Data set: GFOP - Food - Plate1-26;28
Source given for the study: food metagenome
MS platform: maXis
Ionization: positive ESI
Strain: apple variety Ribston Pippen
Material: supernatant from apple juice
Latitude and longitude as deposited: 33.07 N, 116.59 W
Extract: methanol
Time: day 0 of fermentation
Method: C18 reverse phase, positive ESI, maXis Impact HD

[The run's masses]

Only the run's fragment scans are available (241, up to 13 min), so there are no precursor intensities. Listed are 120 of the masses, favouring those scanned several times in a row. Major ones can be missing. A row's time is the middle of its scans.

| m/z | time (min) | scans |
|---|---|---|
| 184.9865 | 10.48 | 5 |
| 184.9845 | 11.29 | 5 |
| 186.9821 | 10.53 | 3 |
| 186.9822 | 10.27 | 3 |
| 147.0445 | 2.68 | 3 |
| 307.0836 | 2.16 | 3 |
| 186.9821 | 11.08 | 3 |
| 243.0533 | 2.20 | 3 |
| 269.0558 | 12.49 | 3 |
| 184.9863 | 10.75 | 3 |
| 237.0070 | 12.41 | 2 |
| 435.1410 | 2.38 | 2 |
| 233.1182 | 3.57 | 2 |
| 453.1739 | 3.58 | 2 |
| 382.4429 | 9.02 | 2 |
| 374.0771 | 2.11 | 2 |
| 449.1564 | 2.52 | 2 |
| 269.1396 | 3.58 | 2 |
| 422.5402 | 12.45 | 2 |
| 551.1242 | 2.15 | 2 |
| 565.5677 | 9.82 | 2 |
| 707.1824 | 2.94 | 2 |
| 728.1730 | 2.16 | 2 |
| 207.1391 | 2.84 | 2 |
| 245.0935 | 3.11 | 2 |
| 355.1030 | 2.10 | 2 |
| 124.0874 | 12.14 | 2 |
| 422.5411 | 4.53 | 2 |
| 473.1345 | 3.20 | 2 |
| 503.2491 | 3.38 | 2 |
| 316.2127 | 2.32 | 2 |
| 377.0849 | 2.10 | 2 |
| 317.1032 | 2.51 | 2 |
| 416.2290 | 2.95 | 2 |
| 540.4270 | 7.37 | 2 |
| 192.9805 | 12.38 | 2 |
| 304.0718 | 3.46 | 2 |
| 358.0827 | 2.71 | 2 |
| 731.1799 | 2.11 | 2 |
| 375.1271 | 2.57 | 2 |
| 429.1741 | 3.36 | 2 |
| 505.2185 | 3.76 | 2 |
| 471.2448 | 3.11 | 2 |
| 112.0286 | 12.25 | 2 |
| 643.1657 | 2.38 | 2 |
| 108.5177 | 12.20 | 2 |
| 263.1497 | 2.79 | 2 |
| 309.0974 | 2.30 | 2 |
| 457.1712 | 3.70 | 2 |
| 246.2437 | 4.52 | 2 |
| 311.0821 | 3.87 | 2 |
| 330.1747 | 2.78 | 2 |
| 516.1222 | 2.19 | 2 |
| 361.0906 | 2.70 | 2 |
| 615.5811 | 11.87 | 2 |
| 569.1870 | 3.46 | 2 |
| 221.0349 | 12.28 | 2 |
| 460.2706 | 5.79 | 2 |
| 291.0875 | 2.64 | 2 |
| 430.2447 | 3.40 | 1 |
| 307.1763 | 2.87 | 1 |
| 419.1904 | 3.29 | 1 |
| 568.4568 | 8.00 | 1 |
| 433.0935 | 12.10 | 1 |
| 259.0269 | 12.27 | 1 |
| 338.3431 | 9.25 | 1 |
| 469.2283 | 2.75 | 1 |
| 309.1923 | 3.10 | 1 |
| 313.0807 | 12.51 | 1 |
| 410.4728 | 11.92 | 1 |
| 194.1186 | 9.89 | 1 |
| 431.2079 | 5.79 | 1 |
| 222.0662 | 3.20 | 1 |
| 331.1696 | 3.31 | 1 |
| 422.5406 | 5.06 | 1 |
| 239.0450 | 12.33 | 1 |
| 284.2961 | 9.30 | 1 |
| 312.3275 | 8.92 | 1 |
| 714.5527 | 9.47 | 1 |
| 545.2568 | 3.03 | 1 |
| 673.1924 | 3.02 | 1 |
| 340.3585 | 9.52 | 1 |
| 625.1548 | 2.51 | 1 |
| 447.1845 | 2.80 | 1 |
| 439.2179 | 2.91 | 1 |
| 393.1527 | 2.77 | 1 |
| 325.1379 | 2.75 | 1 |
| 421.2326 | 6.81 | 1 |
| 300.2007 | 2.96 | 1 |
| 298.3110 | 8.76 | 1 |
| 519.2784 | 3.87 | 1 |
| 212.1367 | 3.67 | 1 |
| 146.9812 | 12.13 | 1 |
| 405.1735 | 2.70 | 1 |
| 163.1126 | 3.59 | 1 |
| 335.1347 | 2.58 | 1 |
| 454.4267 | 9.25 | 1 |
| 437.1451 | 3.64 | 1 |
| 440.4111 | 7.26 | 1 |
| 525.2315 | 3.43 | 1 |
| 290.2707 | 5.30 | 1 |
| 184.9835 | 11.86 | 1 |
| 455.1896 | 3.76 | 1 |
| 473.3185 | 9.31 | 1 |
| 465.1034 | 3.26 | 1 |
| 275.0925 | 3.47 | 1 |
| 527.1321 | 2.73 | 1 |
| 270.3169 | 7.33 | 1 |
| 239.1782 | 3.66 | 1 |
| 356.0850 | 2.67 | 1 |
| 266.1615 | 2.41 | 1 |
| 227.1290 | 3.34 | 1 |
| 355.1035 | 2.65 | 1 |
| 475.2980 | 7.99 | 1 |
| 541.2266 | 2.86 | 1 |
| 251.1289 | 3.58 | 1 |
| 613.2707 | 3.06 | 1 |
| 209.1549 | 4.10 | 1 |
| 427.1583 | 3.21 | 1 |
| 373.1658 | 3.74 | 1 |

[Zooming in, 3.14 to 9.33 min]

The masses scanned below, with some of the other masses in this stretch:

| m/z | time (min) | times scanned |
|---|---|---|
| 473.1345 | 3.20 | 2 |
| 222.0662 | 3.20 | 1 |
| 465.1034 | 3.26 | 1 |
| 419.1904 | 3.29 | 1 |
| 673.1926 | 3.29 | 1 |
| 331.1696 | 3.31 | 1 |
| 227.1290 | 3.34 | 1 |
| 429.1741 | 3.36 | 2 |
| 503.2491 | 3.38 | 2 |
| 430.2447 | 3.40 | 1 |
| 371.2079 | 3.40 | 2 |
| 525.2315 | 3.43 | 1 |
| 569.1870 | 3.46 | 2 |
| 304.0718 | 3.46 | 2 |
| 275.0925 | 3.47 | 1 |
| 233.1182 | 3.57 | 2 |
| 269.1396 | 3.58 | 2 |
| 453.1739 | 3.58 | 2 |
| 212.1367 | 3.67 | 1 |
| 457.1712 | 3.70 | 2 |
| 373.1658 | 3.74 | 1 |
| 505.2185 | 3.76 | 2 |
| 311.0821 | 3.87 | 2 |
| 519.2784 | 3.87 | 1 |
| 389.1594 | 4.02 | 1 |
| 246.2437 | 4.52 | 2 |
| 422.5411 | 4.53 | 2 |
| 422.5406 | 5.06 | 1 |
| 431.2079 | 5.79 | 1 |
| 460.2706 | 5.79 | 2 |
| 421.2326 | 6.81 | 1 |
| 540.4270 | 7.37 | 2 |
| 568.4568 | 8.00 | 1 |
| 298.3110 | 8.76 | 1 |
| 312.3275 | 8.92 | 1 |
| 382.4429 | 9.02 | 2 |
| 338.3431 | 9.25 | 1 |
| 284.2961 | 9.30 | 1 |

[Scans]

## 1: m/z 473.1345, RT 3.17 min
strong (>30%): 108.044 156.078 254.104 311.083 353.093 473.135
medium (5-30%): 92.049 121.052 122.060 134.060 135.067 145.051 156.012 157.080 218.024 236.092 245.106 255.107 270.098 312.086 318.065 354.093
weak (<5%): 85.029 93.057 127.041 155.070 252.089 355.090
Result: Ion C18H25N4O9S+, likely [M+H]+ of C18H24N4O9S; structure open.
Peak formulas, by exact mass:
- m/z 92.049 C6H6N+
- m/z 108.044 C6H6NO+
- m/z 122.060 C7H8NO+
- m/z 127.041 C6H7O3+
- m/z 134.060 C8H8NO+
- m/z 135.067 C6H7N4+
- m/z 156.012 C6H6NO2S+
- m/z 156.078 C6H10N3O2+
- m/z 236.092 C12H14NO4+
- m/z 254.104 C12H16NO5+
- m/z 270.098 C12H16NO6+
- m/z 311.083 C12H15N4O4S+
- m/z 318.065 C12H16NO7S+
- m/z 473.135 C18H25N4O9S+ precursor
Possible structures for C18H24N4O9S [M+H]+ (probability):
- COc1cc(NS(=O)(=O)c2ccc(NC3OC(CO)C(O)C(O)C3O)cc2)nc(OC)n1 (in silico): 0.18
- none of these: 0.82

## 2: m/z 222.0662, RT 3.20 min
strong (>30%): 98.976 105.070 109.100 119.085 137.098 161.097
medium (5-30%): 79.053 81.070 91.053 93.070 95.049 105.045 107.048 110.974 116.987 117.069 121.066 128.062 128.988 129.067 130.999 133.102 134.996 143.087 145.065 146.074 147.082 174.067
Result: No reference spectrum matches. Formula: undetermined. Small ions: 143.087 C11H11+, 105.070 C8H9+, 93.070 C7H9+.

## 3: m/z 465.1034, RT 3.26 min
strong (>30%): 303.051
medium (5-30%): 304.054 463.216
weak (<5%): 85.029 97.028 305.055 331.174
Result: Ion formula C21H21O12+; adduct and structure open.
Peak formulas, by exact mass:
- m/z 303.051 C15H11O7+

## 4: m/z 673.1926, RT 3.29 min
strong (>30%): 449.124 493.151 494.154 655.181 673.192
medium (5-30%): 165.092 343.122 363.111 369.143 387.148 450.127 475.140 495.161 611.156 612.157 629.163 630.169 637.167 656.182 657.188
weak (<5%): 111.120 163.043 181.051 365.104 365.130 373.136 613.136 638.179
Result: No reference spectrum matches. Formula candidates: C31H33N2O15+, score 0.15. Losses from the precursor: H2O to 655.181, 2 H2O to 637.167.

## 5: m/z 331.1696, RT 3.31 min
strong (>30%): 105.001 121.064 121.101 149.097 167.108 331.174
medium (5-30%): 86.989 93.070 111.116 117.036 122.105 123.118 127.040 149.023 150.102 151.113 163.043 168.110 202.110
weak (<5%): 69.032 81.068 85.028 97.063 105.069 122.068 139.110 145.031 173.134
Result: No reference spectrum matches. Formula candidates: C15H27N2O4S+, score 0.22. Small ions: 151.113 C10H15O+, 149.097 C10H13O+, 123.118 C9H15+, 121.101 C9H13+, 111.116 C8H15+, 93.070 C7H9+.

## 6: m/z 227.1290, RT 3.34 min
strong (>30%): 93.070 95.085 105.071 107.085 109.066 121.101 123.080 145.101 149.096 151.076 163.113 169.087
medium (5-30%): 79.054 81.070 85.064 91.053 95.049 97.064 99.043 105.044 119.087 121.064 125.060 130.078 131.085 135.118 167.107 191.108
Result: Ion C12H19O4+, likely [M+H]+ of C12H18O4; structure open.
Peak formulas, by exact mass:
- m/z 79.054 C6H7+
- m/z 81.070 C6H9+
- m/z 85.064 C5H9O+
- m/z 91.053 C7H7+
- m/z 93.070 C7H9+
- m/z 95.049 C6H7O+
- m/z 95.085 C7H11+
- m/z 97.064 C6H9O+
- m/z 99.043 C5H7O2+
- m/z 105.071 C8H9+
- m/z 107.085 C8H11+
- m/z 109.066 C7H9O+
- m/z 119.087 C9H11+
- m/z 121.064 C8H9O+
- m/z 121.101 C9H13+
- m/z 123.080 C8H11O+
- m/z 125.060 C7H9O2+
- m/z 131.085 C10H11+
- m/z 135.118 C10H15+
- m/z 145.101 C11H13+
- m/z 149.096 C10H13O+
- m/z 151.076 C9H11O2+
- m/z 163.113 C11H15O+
- m/z 167.107 C10H15O2+
- m/z 169.087 C9H13O3+
- m/z 191.108 C12H15O2+

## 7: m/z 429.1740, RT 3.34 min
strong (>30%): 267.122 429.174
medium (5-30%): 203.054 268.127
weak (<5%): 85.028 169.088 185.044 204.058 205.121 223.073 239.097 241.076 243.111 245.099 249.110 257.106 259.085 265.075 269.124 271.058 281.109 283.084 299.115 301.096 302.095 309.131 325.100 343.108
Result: Ion C18H30NaO10+, likely [M+Na]+ of C18H30O10; structure open.
Peak formulas, by exact mass:
- m/z 85.028 C4H5O2+
- m/z 205.121 C11H18NaO2+
- m/z 249.110 C12H18NaO4+
- m/z 267.122 C12H20NaO5+
- m/z 429.174 C18H30NaO10+ precursor
Possible structures for C18H30O10 [M+Na]+ (probability):
- CC(CC=CCC(C)C(CC(=O)O)OC1OC(CO)C(O)C(O)C1O)C(=O)O: 0.11
- none of these: 0.89

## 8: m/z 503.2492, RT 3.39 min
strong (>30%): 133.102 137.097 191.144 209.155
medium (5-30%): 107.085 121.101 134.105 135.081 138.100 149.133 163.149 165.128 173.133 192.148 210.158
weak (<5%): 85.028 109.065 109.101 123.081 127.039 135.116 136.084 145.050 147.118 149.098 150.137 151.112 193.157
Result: Ion formula C24H39O11+; adduct and structure open.
Peak formulas, by exact mass:
- m/z 107.085 C8H11+
- m/z 121.101 C9H13+
- m/z 133.102 C10H13+
- m/z 135.081 C9H11O+
- m/z 137.097 C9H13O+
- m/z 149.133 C11H17+
- m/z 151.112 C10H15O+
- m/z 163.149 C12H19+
- m/z 165.128 C11H17O+
- m/z 173.133 C13H17+
- m/z 191.144 C13H19O+
- m/z 209.155 C13H21O2+

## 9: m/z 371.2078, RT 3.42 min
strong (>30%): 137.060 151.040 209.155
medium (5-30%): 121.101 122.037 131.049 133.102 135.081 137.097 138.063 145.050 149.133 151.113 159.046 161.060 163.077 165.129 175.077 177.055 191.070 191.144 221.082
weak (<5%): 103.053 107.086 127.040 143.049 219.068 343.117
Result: Ion C19H31O7+, likely [M+H]+ of C19H30O7; structure open.
Peak formulas, by exact mass:
- m/z 103.053 C8H7+
- m/z 107.086 C8H11+
- m/z 121.101 C9H13+
- m/z 127.040 C6H7O3+
- m/z 131.049 C9H7O+
- m/z 133.102 C10H13+
- m/z 135.081 C9H11O+
- m/z 137.060 C8H9O2+
- m/z 137.097 C9H13O+
- m/z 143.049 C10H7O+
- m/z 145.050 C6H9O4+
- m/z 149.133 C11H17+
- m/z 151.040 C8H7O3+
- m/z 151.113 C10H15O+
- m/z 161.060 C10H9O2+
- m/z 163.077 C10H11O2+
- m/z 165.129 C11H17O+
- m/z 175.077 C11H11O2+
- m/z 177.055 C10H9O3+
- m/z 191.070 C11H11O3+
- m/z 191.144 C13H19O+
- m/z 209.155 C13H21O2+

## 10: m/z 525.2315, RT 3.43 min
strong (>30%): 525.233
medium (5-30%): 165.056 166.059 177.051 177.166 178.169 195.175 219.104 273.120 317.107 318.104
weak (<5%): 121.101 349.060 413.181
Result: Ion formula C24H38NaO11+; adduct and structure open. This ion alone may not settle the call.

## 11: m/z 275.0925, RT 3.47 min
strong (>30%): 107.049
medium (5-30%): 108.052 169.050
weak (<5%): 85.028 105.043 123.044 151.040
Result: Tentatively phloretin, O=C(CCc1ccc(O)cc1)c1c(O)cc(O)cc1O (C15H14O5, [M+H]+).
Peak formulas, by exact mass:
- m/z 107.049 C7H7O+
- m/z 151.040 C8H7O3+
- m/z 169.050 C8H9O4+
Possible structures for C15H14O5 [M+H]+ (probability):
- phloretin, O=C(CCc1ccc(O)cc1)c1c(O)cc(O)cc1O: 0.62
- none of these: 0.38

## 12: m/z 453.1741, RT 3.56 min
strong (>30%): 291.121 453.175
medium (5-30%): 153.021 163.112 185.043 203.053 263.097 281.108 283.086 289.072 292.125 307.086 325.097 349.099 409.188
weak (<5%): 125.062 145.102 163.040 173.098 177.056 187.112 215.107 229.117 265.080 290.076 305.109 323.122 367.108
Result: Ion C20H30NaO10+, likely [M+Na]+ of C20H30O10; structure open.
Peak formulas, by exact mass:
- m/z 145.102 C11H13+
- m/z 163.040 C9H7O3+
- m/z 163.112 C11H15O+
- m/z 173.098 C12H13O+
- m/z 177.056 C10H9O3+
- m/z 185.043 C6H10NaO5+
- m/z 187.112 C13H15O+
- m/z 203.053 C6H12NaO6+
- m/z 215.107 C14H15O2+
- m/z 291.121 C14H20NaO5+
- m/z 453.175 C20H30NaO10+ precursor

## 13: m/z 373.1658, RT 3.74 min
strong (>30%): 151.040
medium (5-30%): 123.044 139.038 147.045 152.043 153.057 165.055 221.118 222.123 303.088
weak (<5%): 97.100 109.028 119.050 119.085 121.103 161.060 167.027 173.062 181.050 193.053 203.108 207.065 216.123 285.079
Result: Ion C21H25O6+, likely [M+H]+ of C21H24O6; structure open.
Peak formulas, by exact mass:
- m/z 123.044 C7H7O2+
- m/z 139.038 C7H7O3+
- m/z 147.045 C9H7O2+
- m/z 151.040 C8H7O3+
- m/z 165.055 C9H9O3+
- m/z 181.050 C9H9O4+
- m/z 207.065 C11H11O4+
- m/z 221.118 C13H17O3+
- m/z 303.088 C16H15O6+

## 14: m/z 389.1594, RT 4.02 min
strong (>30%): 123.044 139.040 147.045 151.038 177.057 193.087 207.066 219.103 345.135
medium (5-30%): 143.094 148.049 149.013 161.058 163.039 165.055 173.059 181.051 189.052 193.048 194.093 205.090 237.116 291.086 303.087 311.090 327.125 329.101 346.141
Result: Ion C21H25O7+, likely [M+H]+ of C21H24O7; structure open.
Peak formulas, by exact mass:
- m/z 123.044 C7H7O2+
- m/z 139.040 C7H7O3+
- m/z 147.045 C9H7O2+
- m/z 151.038 C8H7O3+
- m/z 163.039 C9H7O3+
- m/z 165.055 C9H9O3+
- m/z 173.059 C11H9O2+
- m/z 181.051 C9H9O4+
- m/z 193.048 C10H9O4+
- m/z 193.087 C11H13O3+
- m/z 207.066 C11H11O4+
- m/z 219.103 C13H15O3+
- m/z 291.086 C15H15O6+
- m/z 303.087 C16H15O6+
- m/z 311.090 C18H15O5+
- m/z 327.125 C19H19O5+
- m/z 329.101 C18H17O6+
- m/z 345.135 C19H21O6+

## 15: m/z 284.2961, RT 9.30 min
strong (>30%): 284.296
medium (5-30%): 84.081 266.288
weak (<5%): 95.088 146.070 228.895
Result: Ion formula C18H38NO+; adduct and structure open. This scan alone may not settle the call.

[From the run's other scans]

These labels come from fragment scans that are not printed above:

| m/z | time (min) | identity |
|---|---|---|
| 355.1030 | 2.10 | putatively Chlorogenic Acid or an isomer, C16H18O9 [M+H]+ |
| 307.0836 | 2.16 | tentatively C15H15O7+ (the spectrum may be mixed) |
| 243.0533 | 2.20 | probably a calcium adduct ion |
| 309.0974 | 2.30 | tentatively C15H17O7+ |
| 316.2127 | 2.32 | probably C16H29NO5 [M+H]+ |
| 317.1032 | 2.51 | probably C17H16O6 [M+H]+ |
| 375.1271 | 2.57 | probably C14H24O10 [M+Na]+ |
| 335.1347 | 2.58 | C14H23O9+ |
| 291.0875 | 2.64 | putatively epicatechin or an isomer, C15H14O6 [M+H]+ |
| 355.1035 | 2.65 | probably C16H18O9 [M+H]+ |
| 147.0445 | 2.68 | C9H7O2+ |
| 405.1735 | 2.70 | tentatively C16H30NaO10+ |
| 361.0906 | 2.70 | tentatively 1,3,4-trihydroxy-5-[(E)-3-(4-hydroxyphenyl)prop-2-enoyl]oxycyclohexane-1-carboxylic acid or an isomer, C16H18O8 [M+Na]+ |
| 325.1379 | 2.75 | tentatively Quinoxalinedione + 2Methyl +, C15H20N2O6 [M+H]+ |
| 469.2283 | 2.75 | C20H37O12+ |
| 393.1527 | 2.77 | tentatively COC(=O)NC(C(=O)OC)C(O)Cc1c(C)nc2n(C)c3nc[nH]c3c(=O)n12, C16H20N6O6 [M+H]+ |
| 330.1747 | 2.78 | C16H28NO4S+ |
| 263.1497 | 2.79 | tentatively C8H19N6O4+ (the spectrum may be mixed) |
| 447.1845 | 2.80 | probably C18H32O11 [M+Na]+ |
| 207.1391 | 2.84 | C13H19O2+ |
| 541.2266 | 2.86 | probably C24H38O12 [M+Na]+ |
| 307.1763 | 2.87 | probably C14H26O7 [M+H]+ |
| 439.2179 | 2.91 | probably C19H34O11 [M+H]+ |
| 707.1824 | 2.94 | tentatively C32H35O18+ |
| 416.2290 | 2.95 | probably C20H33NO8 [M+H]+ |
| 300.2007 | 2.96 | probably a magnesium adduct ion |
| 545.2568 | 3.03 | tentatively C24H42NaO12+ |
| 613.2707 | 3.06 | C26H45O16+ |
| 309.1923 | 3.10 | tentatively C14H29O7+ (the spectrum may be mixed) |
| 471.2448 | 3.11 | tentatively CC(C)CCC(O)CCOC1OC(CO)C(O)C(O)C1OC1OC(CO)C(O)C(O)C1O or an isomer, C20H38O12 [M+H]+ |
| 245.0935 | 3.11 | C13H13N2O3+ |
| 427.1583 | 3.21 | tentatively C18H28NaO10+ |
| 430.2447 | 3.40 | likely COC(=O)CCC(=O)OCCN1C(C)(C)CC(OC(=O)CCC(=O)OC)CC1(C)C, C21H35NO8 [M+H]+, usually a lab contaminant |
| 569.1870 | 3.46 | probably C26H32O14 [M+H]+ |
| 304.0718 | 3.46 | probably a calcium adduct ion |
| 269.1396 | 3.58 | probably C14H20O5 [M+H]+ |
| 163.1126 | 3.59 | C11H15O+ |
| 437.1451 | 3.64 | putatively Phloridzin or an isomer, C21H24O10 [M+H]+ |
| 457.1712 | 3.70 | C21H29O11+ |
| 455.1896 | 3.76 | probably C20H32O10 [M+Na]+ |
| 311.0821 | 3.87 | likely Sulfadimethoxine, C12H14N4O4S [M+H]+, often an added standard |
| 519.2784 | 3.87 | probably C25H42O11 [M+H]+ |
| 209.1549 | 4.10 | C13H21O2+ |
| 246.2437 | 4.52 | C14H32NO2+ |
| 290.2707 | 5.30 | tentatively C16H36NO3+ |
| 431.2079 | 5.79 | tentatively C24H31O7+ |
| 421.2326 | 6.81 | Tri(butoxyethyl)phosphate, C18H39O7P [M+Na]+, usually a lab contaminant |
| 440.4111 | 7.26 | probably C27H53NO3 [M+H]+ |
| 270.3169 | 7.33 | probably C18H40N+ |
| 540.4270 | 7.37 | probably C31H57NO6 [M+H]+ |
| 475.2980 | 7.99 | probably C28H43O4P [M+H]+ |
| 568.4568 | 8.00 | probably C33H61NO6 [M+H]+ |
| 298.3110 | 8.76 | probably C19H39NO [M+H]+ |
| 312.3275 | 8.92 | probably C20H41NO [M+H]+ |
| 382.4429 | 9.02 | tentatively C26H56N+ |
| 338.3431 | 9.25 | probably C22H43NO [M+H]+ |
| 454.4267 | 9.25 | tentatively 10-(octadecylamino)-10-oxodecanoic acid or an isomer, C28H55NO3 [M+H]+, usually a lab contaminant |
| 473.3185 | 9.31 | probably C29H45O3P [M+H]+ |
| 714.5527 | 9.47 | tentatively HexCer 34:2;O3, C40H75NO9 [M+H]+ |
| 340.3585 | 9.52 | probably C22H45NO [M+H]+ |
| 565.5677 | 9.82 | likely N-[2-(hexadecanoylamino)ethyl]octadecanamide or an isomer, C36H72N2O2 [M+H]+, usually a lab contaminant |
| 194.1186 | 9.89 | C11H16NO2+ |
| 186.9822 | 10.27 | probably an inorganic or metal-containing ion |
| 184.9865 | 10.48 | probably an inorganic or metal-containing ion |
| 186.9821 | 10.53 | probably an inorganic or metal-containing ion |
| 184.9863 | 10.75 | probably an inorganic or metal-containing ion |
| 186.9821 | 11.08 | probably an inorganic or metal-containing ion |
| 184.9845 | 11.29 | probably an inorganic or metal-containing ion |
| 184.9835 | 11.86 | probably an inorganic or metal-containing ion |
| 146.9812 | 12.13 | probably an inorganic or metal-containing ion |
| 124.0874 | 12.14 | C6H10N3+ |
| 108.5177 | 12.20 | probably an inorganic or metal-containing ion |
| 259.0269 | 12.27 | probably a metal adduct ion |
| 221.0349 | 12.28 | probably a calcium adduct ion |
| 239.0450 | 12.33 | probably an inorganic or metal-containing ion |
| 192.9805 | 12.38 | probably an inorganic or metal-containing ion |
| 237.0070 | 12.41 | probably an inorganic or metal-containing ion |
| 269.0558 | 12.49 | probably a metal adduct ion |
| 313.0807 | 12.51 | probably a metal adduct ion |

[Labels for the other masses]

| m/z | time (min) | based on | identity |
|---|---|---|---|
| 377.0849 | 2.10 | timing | probably [M+Na]+ of the molecule that gives 355.1030 (putatively Chlorogenic Acid or an isomer) |
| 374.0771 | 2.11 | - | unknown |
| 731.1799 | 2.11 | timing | probably [2M+Na]+ of the molecule that gives 355.1030 (putatively Chlorogenic Acid or an isomer) |
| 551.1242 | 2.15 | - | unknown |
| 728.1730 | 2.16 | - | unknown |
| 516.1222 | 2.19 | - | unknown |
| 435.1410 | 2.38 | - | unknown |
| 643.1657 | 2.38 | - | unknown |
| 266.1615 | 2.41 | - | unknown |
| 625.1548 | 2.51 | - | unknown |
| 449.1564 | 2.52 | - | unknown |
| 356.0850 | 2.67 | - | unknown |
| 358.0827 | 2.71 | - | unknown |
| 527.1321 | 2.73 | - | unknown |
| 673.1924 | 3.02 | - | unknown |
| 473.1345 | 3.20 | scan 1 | probably C18H24N4O9S [M+H]+ |
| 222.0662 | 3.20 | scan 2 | unknown |
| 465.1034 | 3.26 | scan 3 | C21H21O12+ |
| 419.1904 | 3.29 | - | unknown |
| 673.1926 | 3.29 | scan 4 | unknown |
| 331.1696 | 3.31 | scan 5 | unknown |
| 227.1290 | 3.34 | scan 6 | probably C12H18O4 [M+H]+ |
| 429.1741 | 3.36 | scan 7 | probably C18H30O10 [M+Na]+ |
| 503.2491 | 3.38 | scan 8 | C24H39O11+ |
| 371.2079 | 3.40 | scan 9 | probably C19H30O7 [M+H]+ |
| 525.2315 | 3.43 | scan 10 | probably C24H38NaO11+ |
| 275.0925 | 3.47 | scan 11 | tentatively phloretin, C15H14O5 [M+H]+ |
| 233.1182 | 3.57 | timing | probably [M+H-2H2O]+ of the molecule that gives 269.1396 (C14H20O5) |
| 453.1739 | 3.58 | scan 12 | probably C20H30O10 [M+Na]+ |
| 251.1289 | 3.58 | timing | probably [M+H-H2O]+ of the molecule that gives 269.1396 (C14H20O5) |
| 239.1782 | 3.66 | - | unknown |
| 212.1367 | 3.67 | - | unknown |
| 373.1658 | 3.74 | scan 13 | probably C21H24O6 [M+H]+ |
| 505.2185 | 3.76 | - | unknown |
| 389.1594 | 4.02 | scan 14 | probably C21H24O7 [M+H]+ |
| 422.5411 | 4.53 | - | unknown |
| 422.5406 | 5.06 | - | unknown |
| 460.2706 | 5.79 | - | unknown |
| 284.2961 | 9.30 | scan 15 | probably C18H38NO+ |
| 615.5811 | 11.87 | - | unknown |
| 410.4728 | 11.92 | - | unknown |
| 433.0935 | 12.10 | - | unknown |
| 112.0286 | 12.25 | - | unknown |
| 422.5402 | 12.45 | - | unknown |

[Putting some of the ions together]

- At 2.10 min, 3 masses probably come from one molecule, putatively Chlorogenic Acid or an isomer (C16H18O9): 355.1030 [M+H]+, 377.0849 [M+Na]+ and 731.1799 [2M+Na]+.
- At 3.58 min, 3 masses probably come from one molecule, C14H20O5: 269.1396 [M+H]+, 251.1289 [M+H-H2O]+ and 233.1182 [M+H-2H2O]+.